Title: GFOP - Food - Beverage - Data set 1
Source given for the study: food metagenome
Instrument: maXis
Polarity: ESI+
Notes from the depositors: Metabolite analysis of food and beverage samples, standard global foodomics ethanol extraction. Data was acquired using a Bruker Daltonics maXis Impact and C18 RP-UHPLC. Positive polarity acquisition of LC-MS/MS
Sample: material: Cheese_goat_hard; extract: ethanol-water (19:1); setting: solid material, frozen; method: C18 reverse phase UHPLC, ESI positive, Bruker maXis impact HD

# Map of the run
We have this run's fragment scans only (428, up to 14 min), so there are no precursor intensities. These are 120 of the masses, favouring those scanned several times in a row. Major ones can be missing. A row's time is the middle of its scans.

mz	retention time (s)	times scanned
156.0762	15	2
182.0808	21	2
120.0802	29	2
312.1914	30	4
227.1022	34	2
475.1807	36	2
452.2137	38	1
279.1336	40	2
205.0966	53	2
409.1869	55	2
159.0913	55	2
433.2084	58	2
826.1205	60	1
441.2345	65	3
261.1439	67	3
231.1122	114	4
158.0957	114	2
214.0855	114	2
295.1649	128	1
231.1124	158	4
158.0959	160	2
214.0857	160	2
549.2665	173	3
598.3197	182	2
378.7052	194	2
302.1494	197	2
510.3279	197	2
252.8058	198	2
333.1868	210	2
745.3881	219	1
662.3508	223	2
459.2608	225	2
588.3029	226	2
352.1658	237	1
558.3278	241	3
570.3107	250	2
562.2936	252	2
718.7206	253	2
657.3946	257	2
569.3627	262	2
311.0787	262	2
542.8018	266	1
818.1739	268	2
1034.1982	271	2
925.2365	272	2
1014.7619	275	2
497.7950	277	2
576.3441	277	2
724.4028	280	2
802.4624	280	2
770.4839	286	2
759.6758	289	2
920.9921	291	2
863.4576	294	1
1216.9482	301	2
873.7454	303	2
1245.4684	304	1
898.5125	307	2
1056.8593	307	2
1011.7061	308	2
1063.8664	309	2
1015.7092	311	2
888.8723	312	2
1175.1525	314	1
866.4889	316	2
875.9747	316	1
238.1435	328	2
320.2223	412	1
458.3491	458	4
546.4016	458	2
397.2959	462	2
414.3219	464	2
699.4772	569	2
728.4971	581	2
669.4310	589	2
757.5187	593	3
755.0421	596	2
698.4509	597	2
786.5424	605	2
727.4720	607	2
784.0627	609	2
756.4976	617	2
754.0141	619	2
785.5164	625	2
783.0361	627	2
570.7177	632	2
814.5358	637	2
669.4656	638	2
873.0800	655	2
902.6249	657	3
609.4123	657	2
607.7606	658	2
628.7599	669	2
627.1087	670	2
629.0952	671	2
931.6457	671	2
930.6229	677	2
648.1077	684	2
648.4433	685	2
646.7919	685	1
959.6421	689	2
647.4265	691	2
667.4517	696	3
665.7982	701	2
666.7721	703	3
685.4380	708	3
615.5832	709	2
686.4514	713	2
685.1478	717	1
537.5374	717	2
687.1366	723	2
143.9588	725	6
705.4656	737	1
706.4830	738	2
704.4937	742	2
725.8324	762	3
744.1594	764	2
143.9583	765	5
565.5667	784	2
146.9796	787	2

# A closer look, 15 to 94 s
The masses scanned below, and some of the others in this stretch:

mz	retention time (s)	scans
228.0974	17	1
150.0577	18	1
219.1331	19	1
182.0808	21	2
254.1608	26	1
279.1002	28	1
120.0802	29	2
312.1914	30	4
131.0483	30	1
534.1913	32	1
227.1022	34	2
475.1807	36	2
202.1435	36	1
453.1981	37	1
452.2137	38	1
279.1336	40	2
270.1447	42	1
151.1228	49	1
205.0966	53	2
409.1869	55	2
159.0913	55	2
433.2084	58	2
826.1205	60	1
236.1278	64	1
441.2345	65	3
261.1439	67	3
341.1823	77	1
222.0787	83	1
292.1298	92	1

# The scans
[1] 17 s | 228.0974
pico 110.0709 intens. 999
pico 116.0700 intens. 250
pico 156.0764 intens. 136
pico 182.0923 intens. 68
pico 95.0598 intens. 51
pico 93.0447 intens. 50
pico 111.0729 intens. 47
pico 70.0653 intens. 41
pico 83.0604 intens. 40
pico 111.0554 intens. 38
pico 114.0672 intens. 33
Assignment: Ion C9H14N3O4+, likely [M+H]+ of C9H13N3O4; structure open. Class: Carboxylic acids and derivatives.
Peaks:
70.0653: C4H8N+
83.0604: C4H7N2+
93.0447: C5H5N2+
95.0598: C5H7N2+
110.0709: C5H8N3+
116.0700: C5H10NO2+
156.0764: C6H10N3O2+
182.0923: C8H12N3O2+

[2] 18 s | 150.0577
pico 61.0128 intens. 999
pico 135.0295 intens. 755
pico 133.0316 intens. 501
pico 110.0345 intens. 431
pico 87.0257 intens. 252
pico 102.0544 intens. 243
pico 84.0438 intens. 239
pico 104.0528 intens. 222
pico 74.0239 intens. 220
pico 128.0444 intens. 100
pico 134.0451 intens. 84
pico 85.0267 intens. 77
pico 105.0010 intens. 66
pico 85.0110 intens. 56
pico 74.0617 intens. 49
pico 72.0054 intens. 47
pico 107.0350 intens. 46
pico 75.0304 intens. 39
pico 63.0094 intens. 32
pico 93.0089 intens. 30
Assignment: Composition C5H12NO2S+; not identified further. Much of the strong signal is not assigned to this ion.

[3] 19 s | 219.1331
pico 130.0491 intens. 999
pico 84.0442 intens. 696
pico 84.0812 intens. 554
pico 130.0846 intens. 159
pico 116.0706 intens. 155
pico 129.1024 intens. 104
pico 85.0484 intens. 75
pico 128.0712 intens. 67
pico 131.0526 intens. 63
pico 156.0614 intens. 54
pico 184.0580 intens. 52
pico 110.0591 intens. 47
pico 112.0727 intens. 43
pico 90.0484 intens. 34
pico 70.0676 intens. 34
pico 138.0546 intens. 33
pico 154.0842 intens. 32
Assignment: Ion C9H19N2O4+, likely [M+H]+ of C9H18N2O4; structure open. Class: Carboxylic acids and derivatives.
Chance of each structure for C9H18N2O4 [M+H]+:
3-hydroxybutyroyl ornithine, CC(O)CC(=O)NC(CCCN)C(=O)O: 0.29
3-hydroxypropionyl lysine, NCCCCC(NC(=O)CCO)C(=O)O: 0.15
2-(5-aminopentanoylamino)-3-hydroxybutanoic acid, CC(O)C(NC(=O)CCCCN)C(=O)O: 0.08
none of these: 0.48
Peaks:
84.0442: C4H6NO+
84.0812: C5H10N+
110.0591: C6H8NO+
116.0706: C5H10NO2+
128.0712: C6H10NO2+
129.1024: C6H13N2O+
130.0491: C5H8NO3+
130.0846: C6H12NO2+

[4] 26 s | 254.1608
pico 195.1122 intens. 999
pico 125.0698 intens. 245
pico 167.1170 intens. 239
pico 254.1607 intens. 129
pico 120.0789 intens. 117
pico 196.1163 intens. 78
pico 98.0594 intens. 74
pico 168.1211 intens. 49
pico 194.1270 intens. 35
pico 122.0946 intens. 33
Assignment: Tentatively Verpacamide A, NC(N)=NCCCC1NC(=O)C2CCCN2C1=O or a related isomer (C11H19N5O2, [M+H]+). Class: Carboxylic acids and derivatives.
Peaks:
98.0594: C5H8NO+
125.0698: C6H9N2O+
167.1170: C9H15N2O+
195.1122: C10H15N2O2+
254.1607: C11H20N5O2+ (precursor)

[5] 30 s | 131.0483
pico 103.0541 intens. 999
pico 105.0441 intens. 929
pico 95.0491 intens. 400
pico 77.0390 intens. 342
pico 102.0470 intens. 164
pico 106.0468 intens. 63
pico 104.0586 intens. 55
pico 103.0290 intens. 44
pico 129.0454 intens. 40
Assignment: Composition C9H7O+; not identified further.
Peaks:
77.0390: C6H5+
102.0470: C8H6+•
103.0541: C8H7+

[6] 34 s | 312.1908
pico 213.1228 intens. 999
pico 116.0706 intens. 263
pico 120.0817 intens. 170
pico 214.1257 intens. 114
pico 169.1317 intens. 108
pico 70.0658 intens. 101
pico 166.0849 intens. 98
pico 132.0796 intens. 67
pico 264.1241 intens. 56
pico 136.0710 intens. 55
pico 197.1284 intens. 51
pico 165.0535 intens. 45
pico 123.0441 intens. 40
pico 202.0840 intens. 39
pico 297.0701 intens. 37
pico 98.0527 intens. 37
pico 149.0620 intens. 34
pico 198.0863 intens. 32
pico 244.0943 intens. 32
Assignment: Tentatively Val-pro-pro, CC(C)C(N)C(=O)N1CCCC1C(=O)N1CCCC1C(=O)O or a related isomer (C15H25N3O4, [M+H]+). Class: Polypeptides.
Peaks:
70.0658: C4H8N+
116.0706: C5H10NO2+
132.0796: C9H10N+
136.0710: C3H10N3O3+
165.0535: C9H9O3+
166.0849: C9H12NO2+
169.1317: C9H17N2O+
197.1284: C10H17N2O2+
213.1228: C10H17N2O3+

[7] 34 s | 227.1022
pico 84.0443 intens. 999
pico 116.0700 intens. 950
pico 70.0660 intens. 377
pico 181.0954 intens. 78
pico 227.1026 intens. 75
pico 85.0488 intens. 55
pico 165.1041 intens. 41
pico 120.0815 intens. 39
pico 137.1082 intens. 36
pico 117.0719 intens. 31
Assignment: Level 2: PyroGlu-Pro | C10H14N2O4 | [M+H]+ | O=C1CCC(C(=O)N2CCCC2C(=O)O)N1.
Peaks:
70.0660: C4H8N+ pyrrolinium (proline/pyrrolidine immonium)
84.0443: C4H6NO+
116.0700: C5H10NO2+
181.0954: C9H13N2O2+
227.1026: C10H15N2O4+ (precursor)

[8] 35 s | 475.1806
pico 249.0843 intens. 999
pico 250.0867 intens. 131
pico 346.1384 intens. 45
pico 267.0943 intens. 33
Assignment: Elutes with scan 7, and the two masses fit one molecule, C10H14N2O4, as [M+H]+ there and [2M+Na]+ here. Tentatively PyroGlu-Pro, O=C1CCC(C(=O)N2CCCC2C(=O)O)N1 or a related isomer (C10H14N2O4, [2M+Na]+). Class: Carboxylic acids and derivatives. Another ion of the same compound would help confirm this.

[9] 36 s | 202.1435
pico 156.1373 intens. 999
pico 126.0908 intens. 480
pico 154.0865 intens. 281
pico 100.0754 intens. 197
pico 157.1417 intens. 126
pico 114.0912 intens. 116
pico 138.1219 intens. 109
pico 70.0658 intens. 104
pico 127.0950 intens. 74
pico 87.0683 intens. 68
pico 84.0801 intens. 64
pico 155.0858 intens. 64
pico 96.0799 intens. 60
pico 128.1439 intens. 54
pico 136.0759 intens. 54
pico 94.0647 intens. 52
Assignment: Ion C10H20NO3+, likely [M+H]+ of C10H19NO3; structure open. Class: Carboxylic acids and derivatives. A better scan would help confirm this.
Chance of each structure for C10H19NO3 [M+H]+:
CC(=O)C(C)NC(CC(C)C)C(=O)O (in silico): 0.15
4-methyl-2-(2-oxobutylamino)pentanoic acid, CCC(=O)CNC(CC(C)C)C(=O)O: 0.06
none of these: 0.79
Peaks:
70.0658: C4H8N+
84.0801: C5H10N+
94.0647: C6H8N+
96.0799: C6H10N+
100.0754: C5H10NO+
114.0912: C6H12NO+
126.0908: C7H12NO+
128.1439: C8H18N+
136.0759: C8H10NO+
154.0865: C8H12NO2+
156.1373: C9H18NO+

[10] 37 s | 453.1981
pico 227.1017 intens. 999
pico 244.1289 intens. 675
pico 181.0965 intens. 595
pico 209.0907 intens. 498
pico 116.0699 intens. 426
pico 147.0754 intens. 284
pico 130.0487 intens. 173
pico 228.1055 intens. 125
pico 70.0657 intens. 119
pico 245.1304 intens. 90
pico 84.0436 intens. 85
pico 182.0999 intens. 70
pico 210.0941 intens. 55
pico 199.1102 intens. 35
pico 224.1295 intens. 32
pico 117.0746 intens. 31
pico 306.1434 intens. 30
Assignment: Elutes with scan 7, and the two masses fit one molecule, C10H14N2O4, as [M+H]+ there and [2M+H]+ here. So this ion is probably C20H29N4O8+.
Peaks:
70.0657: C4H8N+
84.0436: C4H6NO+
116.0699: C5H10NO2+
130.0487: C5H8NO3+
147.0754: C5H11N2O3+
181.0965: C9H13N2O2+
209.0907: C10H13N2O3+
227.1017: C10H15N2O4+
244.1289: C10H18N3O4+

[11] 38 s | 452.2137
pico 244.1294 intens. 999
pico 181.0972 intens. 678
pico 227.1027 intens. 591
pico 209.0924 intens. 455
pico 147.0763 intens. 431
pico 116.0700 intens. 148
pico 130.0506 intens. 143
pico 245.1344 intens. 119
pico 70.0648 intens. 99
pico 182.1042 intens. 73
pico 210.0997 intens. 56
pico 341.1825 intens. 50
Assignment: Ion C20H30N5O7+, likely [M+H]+ of C20H29N5O7; structure open. Class: Polypeptides.
Chance of each structure for C20H29N5O7 [M+H]+:
NC(=O)CCC(NC(=O)C1CCCN1C(=O)C1CCCN1C(=O)C1CCC(=O)N1)C(=O)O (in silico): 0.17
none of these: 0.83
Peaks:
70.0648: C4H8N+
116.0700: C5H10NO2+
130.0506: C5H8NO3+
147.0763: C5H11N2O3+
181.0972: C9H13N2O2+
209.0924: C10H13N2O3+
227.1027: C10H15N2O4+
244.1294: C10H18N3O4+
341.1825: C15H25N4O5+

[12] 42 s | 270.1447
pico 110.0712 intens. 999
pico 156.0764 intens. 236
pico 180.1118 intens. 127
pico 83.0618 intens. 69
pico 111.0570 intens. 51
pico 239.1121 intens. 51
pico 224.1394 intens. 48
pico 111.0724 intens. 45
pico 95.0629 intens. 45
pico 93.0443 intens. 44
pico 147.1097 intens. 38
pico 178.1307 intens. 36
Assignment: Ion C12H20N3O4+, likely [M+H]+ of C12H19N3O4; structure open.
Chance of each structure for C12H19N3O4 [M+H]+:
O=C(CCCCCO)NC(Cc1cnc[nH]1)C(=O)O (in silico): 0.16
none of these: 0.84
Peaks:
93.0443: C5H5N2+
110.0712: C5H8N3+
156.0764: C6H10N3O2+
180.1118: C9H14N3O+
224.1394: C11H18N3O2+

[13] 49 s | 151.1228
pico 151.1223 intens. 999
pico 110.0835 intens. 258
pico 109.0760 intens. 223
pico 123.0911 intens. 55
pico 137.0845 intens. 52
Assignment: Ion C9H15N2+, likely [M+H]+ of C9H14N2; structure open.
Peaks:
109.0760: C6H9N2+
123.0911: C7H11N2+
151.1223: C9H15N2+ (precursor)

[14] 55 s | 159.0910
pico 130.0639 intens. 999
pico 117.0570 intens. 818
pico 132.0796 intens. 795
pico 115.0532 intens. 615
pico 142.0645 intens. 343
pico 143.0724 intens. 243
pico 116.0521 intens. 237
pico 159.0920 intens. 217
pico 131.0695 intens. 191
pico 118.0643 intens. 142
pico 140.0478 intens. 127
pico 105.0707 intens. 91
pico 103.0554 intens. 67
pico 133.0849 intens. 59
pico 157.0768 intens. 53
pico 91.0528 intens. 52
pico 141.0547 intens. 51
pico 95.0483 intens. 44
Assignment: Ion C10H11N2+, likely [M+H]+ of C10H10N2; structure open. Class: Indoles and derivatives.
Chance of each structure for C10H10N2 [M+H]+:
1,2,3,4-tetrahydropyrrolo[2,3-b]indole, c1ccc2c3c([nH]c2c1)NCC3: 0.39
3-(aziridin-2-yl)-1H-indole, c1ccc2c(C3CN3)c[nH]c2c1: 0.10
2-(1H-indol-3-yl)ethanimine, N=CCc1c[nH]c2ccccc12: 0.06
none of these: 0.45
Peaks:
91.0528: C7H7+
105.0707: C8H9+
115.0532: C9H7+
117.0570: C8H7N+•
118.0643: C8H8N+
130.0639: C9H8N+
132.0796: C9H10N+
142.0645: C10H8N+
143.0724: C10H9N+•
159.0920: C10H11N2+ (precursor)

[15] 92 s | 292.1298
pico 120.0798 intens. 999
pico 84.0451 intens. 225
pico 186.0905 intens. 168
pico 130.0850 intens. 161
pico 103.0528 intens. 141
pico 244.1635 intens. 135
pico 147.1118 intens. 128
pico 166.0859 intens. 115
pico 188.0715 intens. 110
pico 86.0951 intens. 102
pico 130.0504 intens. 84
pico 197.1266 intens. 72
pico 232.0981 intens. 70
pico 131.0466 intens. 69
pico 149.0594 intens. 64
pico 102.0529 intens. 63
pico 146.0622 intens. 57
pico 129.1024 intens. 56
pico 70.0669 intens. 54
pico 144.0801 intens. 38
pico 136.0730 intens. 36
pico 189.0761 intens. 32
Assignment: Composition C14H18N3O4+; not identified further. Class: Carboxylic acids and derivatives. A better scan would help confirm this.
Peaks:
84.0451: C4H6NO+
86.0951: C5H12N+
103.0528: C8H7+
120.0798: C8H10N+
129.1024: C6H13N2O+
130.0504: C5H8NO3+
130.0850: C6H12NO2+
149.0594: C9H9O2+
166.0859: C9H12NO2+
186.0905: C12H12NO+
188.0715: C11H10NO2+

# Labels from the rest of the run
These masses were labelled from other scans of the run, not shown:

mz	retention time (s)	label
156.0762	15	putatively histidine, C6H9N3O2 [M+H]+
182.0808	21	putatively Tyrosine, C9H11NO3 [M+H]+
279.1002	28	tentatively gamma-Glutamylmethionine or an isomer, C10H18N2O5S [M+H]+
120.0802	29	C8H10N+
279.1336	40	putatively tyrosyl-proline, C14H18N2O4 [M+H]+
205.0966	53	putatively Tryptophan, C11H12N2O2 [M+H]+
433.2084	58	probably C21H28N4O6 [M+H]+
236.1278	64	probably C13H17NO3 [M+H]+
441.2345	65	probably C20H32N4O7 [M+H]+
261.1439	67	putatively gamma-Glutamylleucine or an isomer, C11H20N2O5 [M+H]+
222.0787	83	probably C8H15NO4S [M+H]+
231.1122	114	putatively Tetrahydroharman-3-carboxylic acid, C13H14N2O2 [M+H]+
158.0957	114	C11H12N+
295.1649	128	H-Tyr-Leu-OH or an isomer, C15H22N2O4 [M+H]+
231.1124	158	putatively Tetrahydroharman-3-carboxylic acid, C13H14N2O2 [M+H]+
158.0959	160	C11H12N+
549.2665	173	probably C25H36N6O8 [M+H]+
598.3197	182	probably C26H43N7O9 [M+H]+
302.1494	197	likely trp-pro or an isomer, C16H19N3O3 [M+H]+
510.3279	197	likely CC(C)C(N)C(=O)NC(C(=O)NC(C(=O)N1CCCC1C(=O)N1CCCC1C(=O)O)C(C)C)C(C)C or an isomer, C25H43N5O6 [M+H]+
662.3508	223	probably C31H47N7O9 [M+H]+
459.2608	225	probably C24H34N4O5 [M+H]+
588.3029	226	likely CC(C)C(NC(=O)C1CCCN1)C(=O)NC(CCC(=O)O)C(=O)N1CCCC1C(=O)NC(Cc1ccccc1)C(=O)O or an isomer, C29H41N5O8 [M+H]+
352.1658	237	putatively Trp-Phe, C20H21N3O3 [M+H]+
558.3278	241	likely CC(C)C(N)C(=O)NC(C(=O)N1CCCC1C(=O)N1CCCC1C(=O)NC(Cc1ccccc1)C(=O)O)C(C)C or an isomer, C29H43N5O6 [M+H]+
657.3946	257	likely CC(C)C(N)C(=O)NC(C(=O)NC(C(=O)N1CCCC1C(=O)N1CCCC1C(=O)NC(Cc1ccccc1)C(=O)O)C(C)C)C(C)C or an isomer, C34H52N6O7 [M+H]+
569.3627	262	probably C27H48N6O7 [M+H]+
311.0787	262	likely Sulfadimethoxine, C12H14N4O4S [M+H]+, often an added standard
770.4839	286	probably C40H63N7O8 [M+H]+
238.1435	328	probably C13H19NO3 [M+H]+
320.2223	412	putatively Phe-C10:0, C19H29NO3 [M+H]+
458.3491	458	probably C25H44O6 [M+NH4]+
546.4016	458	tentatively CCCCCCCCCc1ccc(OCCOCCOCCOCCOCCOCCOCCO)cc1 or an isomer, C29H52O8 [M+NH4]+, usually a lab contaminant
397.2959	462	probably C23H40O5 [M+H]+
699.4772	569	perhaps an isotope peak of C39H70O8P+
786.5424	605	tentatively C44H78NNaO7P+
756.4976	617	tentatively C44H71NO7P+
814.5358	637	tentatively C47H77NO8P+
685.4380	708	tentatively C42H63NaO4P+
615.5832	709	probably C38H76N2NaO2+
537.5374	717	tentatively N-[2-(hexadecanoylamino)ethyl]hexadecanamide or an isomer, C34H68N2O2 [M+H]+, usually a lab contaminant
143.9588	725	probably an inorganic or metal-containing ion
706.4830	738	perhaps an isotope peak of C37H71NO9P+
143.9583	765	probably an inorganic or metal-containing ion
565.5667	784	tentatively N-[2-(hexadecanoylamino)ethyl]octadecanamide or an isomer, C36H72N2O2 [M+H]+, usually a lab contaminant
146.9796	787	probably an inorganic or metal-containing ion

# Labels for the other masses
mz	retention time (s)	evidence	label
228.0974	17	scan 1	probably C9H13N3O4 [M+H]+
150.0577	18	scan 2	probably C5H12NO2S+ (the spectrum may be mixed)
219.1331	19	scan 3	probably C9H18N2O4 [M+H]+
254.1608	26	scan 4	tentatively Verpacamide A or an isomer, C11H19N5O2 [M+H]+
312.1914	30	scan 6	tentatively Val-pro-pro or an isomer, C15H25N3O4 [M+H]+
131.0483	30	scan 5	C9H7O+
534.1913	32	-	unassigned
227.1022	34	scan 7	putatively PyroGlu-Pro, C10H14N2O4 [M+H]+
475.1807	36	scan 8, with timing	probably [2M+Na]+ of the molecule that gives 227.1022 (putatively PyroGlu-Pro)
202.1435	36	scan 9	probably C10H19NO3 [M+H]+
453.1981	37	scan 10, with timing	probably [2M+H]+ of the molecule that gives 227.1022 (putatively PyroGlu-Pro)
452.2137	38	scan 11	probably C20H29N5O7 [M+H]+
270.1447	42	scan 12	probably C12H19N3O4 [M+H]+
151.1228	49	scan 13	probably C9H14N2 [M+H]+
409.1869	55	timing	probably [2M+H]+ of the molecule that gives 205.0966 (putatively Tryptophan)
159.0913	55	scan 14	probably C10H10N2 [M+H]+
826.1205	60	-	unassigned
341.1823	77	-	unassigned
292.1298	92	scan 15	probably C14H18N3O4+
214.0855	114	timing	probably [M+H-NH3]+ of the molecule that gives 231.1122 (putatively Tetrahydroharman-3-carboxylic acid)
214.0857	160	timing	probably [M+H-NH3]+ of the molecule that gives 231.1124 (putatively Tetrahydroharman-3-carboxylic acid)
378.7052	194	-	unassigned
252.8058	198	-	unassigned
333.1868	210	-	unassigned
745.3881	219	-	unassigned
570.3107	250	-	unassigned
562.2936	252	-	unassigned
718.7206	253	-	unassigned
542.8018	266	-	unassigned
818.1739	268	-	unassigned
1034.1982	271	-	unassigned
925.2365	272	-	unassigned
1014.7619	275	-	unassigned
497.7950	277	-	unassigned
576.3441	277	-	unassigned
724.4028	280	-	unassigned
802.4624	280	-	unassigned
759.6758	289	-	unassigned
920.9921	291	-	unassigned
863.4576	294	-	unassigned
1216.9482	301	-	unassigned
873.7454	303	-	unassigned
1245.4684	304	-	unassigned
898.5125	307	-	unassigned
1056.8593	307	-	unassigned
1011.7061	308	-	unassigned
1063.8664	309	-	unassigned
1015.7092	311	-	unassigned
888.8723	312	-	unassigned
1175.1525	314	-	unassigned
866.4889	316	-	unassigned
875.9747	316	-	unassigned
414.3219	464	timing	probably [M+NH4]+ of the molecule that gives 397.2959 (C23H40O5)
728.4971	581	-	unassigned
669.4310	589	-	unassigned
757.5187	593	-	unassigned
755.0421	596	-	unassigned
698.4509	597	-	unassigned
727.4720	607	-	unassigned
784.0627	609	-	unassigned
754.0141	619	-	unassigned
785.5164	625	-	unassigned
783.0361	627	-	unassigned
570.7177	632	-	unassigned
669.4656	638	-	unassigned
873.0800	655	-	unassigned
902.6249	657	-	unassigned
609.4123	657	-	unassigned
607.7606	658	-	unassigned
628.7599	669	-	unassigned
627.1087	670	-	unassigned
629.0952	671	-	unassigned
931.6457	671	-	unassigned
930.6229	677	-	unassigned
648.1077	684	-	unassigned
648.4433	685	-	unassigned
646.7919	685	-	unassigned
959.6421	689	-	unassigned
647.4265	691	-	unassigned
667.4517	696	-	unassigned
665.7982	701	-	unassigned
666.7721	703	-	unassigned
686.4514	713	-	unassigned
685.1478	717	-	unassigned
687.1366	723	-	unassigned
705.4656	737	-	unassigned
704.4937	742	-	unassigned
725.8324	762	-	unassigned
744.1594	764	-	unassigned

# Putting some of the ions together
- At 34 s, 3 masses probably come from one molecule, putatively PyroGlu-Pro (C10H14N2O4): 227.1022 [M+H]+, 453.1981 [2M+H]+ and 475.1807 [2M+Na]+.
- At 53 s, 2 masses probably come from one molecule, putatively Tryptophan (C11H12N2O2): 205.0966 [M+H]+ and 409.1869 [2M+H]+.
- At 114 s, 2 masses probably come from one molecule, putatively Tetrahydroharman-3-carboxylic acid (C13H14N2O2): 231.1122 [M+H]+ and 214.0855 [M+H-NH3]+.
- At 158 s, 2 masses probably come from one molecule, putatively Tetrahydroharman-3-carboxylic acid (C13H14N2O2): 231.1124 [M+H]+ and 214.0857 [M+H-NH3]+.
- At 462 s, 2 masses probably come from one molecule, C23H40O5: 397.2959 [M+H]+ and 414.3219 [M+NH4]+.